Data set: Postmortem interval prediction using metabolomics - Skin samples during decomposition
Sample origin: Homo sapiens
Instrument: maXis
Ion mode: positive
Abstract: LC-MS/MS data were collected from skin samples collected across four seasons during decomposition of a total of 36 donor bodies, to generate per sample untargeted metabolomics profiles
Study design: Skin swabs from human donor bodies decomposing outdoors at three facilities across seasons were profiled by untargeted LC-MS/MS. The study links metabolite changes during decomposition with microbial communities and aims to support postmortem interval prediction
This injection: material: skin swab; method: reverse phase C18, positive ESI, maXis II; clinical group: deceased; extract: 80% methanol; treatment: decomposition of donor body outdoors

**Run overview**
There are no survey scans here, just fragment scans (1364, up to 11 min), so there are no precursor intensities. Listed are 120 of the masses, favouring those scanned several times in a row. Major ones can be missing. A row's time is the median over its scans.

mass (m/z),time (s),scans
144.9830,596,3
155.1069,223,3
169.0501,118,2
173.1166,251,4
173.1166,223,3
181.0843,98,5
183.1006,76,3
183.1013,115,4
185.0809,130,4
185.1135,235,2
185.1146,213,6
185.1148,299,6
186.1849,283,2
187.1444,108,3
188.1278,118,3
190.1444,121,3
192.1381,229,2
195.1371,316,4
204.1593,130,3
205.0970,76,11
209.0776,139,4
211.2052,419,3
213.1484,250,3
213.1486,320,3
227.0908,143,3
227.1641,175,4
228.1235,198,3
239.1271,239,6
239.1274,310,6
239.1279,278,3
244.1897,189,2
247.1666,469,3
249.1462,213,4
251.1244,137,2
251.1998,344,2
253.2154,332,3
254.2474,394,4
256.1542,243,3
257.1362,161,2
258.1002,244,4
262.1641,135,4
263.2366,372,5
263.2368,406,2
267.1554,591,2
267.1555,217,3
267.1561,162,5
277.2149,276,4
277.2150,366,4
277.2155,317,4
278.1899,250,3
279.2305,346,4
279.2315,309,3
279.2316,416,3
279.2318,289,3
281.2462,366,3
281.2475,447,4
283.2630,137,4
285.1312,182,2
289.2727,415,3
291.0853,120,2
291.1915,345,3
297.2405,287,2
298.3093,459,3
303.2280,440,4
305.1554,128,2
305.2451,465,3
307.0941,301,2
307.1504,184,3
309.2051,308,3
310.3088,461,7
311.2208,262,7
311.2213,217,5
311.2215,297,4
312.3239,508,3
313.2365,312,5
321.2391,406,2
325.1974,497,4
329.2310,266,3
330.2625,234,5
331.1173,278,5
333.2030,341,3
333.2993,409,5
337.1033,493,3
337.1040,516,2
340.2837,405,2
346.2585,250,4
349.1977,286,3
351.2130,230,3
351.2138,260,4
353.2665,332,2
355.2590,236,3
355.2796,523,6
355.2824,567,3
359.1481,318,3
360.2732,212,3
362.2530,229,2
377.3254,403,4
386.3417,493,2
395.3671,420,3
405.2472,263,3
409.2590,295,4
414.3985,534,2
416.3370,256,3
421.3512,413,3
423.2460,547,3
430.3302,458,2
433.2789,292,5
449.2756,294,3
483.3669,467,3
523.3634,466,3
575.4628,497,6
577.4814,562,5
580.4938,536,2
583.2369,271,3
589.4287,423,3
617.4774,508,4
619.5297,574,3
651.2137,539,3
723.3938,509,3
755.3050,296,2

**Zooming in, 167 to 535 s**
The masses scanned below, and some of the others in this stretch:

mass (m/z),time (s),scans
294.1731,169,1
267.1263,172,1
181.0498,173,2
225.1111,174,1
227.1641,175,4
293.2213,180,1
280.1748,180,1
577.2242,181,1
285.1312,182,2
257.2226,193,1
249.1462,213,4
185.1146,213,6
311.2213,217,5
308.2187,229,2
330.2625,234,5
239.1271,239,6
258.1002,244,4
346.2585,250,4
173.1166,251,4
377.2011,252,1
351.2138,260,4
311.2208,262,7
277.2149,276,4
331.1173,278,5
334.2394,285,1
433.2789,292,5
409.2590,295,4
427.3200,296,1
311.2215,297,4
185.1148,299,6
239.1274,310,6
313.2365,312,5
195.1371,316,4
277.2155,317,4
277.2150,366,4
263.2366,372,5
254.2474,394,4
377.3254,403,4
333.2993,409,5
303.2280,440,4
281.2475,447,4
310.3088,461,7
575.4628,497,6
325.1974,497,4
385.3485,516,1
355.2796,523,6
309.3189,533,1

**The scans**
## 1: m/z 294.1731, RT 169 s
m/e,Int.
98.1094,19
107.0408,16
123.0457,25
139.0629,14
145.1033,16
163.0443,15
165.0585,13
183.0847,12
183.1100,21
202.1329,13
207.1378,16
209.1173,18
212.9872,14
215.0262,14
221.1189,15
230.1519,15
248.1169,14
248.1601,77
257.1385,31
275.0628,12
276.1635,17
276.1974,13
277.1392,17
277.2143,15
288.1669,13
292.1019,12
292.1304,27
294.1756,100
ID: Mass differences fit H2O to 276.1635. No confident formula. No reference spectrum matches.

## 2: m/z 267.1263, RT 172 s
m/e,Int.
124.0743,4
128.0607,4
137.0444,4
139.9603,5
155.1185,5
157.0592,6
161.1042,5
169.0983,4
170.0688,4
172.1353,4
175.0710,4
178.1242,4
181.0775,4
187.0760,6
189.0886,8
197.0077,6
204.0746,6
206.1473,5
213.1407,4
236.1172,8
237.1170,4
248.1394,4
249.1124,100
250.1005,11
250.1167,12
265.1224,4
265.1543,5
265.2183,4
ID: Tentatively fepitrizol, Cn1nc(-c2cccnc2)nc1-c1ccccc1CO (C15H14N4O, [M+H]+). This scan alone may not settle the call.
Annotated peaks:
  249.1124 = C15H13N4+ loss of H2O
  181.0775 = C12H9N2+ loss of C3H6N2O
Possible structures for C15H14N4O [M+H]+ (probability):
  fepitrizol, Cn1nc(-c2cccnc2)nc1-c1ccccc1CO 0.65
  something else 0.35

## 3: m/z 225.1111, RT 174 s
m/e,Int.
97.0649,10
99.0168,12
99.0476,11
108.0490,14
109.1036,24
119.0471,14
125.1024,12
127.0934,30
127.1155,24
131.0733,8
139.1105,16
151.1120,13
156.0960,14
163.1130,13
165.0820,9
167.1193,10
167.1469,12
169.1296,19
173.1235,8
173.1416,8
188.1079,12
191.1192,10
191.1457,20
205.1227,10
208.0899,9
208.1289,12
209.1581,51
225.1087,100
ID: Mass differences fit C2H2O3 to 151.1120, C3H2O3 to 139.1105. No confident formula. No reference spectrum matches.

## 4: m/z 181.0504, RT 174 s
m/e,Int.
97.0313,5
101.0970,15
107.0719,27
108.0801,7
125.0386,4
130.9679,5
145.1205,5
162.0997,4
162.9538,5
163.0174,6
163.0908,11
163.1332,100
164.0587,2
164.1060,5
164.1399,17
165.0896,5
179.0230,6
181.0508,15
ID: Ion formula probably C9H9O4+. This scan alone may not settle the call. Some main peaks are unassigned, so the spectrum may be mixed.

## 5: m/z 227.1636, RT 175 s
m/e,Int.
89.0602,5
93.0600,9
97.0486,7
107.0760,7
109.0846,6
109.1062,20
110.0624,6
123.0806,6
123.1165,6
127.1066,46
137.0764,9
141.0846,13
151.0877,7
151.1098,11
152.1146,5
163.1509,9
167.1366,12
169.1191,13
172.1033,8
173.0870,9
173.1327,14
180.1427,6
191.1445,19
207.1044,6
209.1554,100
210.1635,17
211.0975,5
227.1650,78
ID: Likely formula C13H22O3 ([M+H]+, ion C13H23O3+).
Annotated peaks:
  227.1650 = precursor
  209.1554 = C13H21O2+ loss of H2O
  191.1445 = C13H19O+ loss of 2 H2O
  173.1327 = C13H17+ loss of 3 H2O
  123.1165 = C9H15+ loss of C4H8O3
  123.0806 = C8H11O+ loss of C5H12O2

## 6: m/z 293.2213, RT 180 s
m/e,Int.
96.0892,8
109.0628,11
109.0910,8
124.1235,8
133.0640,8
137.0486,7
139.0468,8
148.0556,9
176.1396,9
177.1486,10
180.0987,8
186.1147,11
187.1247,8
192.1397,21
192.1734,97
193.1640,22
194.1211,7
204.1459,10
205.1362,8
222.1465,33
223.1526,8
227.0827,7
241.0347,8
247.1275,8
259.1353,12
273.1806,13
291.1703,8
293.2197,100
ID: Ranked ion formulas (unconfirmed): C17H29N2O2+, score 0.13. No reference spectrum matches.

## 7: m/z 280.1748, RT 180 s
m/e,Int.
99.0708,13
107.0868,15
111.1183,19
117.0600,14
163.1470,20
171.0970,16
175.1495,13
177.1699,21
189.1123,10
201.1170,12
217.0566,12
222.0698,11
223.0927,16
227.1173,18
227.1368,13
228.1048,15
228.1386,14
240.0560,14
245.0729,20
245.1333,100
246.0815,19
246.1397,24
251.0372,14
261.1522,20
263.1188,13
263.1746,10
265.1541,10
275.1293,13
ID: Composition C12H26NO6+; not identified further. This scan alone may not settle the call. Some main peaks are unassigned, so the spectrum may be mixed.

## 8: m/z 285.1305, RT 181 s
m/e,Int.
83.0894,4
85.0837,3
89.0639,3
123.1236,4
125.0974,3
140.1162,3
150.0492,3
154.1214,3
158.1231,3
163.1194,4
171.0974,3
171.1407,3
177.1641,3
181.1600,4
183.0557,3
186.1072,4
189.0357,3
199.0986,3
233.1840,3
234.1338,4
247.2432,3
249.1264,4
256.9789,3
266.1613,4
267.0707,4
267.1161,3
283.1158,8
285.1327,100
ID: Composition C12H22NaO6+; not identified further. Another ion of the same compound would help confirm this.

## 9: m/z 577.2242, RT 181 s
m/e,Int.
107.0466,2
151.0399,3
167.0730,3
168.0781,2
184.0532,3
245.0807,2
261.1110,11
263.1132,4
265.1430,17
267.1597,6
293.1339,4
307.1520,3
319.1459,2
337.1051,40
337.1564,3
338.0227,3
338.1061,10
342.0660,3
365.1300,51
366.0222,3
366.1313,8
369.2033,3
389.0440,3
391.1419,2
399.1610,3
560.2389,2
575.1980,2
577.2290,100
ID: Composition C27H38NaO12+; not identified further. Another ion of the same compound would help confirm this.
Annotated peaks:
  577.2290 = precursor
  391.1419 = C20H23O8+ loss of C7H15NaO4
  389.0440 = C16H14NaO10+ loss of C11H24O2
  337.1051 = C18H18NaO5+
  151.0399 = C8H7O3+
  107.0466 = C5H8NaO+

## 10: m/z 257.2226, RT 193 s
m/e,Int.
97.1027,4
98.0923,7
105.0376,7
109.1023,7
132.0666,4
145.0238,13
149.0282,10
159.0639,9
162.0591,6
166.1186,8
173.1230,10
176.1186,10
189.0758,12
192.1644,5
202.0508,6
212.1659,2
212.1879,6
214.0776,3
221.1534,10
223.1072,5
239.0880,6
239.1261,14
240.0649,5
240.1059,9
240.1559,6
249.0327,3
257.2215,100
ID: Mass differences fit C2H7N to 212.1659. By mass alone: 109.1023 C8H13+, 97.1027 C7H13+. No confident formula. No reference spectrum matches.

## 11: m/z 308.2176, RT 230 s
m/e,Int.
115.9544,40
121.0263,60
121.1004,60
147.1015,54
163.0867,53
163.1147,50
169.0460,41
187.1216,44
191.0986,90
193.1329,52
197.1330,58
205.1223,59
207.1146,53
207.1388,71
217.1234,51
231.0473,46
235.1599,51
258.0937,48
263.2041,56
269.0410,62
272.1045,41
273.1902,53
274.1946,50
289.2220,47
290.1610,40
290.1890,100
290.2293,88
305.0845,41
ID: Ion formula probably C18H30NO3+. This scan alone may not settle the call.

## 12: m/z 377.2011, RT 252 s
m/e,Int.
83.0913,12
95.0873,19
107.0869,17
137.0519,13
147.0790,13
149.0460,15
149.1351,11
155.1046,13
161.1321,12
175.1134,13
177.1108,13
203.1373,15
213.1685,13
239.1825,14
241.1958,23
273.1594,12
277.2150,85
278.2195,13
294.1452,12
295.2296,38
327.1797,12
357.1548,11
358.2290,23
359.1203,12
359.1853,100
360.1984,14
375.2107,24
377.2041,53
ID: By mass alone: 107.0869 C8H11+, 95.0873 C7H11+. No confident formula. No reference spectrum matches.

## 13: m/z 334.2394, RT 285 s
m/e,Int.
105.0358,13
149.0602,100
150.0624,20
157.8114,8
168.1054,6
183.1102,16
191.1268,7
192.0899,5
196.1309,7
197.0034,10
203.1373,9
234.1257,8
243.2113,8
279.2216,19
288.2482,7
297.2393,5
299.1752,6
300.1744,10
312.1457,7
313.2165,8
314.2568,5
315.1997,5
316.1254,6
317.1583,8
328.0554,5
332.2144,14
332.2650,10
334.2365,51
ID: Ranked ion formulas (unconfirmed): C20H32NO3+, score 0.13. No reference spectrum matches.

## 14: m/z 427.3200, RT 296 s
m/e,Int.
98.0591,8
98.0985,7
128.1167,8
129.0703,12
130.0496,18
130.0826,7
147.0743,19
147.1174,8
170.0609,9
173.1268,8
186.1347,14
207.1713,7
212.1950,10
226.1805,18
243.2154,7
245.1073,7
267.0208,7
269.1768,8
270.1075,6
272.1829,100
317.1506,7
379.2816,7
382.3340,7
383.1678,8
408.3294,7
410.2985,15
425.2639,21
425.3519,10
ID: By mass alone: 147.1174 C11H15+, 129.0703 C10H9+, 128.1167 C6H14N3+. No confident formula. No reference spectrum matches.

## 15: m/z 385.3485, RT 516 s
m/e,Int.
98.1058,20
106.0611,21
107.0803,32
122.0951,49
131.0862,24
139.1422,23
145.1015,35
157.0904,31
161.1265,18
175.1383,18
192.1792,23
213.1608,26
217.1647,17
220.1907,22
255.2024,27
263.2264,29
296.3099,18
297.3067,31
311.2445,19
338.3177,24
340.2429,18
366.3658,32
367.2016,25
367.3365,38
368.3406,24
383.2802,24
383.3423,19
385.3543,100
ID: Mass differences fit H2O to 367.3365. By mass alone: 131.0862 C10H11+, 107.0803 C3H11N2O2+. No confident formula. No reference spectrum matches.

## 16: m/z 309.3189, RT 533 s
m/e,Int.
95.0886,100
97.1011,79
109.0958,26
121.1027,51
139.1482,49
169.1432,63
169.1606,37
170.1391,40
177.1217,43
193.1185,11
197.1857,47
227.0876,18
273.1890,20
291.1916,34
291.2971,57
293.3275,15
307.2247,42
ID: By mass alone: 169.1606 C11H21O+, 97.1011 C7H13+. No confident formula. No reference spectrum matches.

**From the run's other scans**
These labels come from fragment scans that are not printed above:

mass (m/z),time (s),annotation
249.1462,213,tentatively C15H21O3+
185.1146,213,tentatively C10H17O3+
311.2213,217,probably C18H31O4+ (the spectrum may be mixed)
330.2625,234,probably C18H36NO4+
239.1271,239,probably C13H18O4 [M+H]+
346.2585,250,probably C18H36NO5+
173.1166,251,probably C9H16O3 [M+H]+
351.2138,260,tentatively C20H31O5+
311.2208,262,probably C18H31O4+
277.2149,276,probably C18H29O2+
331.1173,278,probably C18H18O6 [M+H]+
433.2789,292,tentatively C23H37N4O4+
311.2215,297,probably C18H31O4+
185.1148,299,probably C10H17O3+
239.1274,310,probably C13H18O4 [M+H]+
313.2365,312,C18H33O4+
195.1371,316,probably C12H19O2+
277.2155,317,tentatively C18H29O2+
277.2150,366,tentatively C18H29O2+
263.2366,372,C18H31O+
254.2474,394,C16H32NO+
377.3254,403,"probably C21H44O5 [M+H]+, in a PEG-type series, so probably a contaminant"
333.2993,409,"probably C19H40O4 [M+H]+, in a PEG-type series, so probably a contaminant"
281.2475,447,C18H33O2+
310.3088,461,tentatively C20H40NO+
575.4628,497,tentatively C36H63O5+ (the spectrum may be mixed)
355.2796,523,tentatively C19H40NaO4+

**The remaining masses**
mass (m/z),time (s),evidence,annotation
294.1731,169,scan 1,unlabelled
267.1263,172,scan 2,"tentatively fepitrizol, C15H14N4O [M+H]+"
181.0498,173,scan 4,tentatively C9H9O4+ (the spectrum may be mixed)
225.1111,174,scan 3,unlabelled
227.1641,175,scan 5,probably C13H22O3 [M+H]+
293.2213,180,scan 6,unlabelled
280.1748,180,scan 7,probably C12H26NO6+ (the spectrum may be mixed)
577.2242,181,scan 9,probably C27H38NaO12+
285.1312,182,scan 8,probably C12H22NaO6+
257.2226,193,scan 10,unlabelled
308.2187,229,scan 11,tentatively C18H30NO3+
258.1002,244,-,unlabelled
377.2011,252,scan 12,unlabelled
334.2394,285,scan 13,unlabelled
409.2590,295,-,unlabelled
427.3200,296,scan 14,unlabelled
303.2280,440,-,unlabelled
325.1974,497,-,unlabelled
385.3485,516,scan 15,unlabelled
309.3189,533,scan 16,unlabelled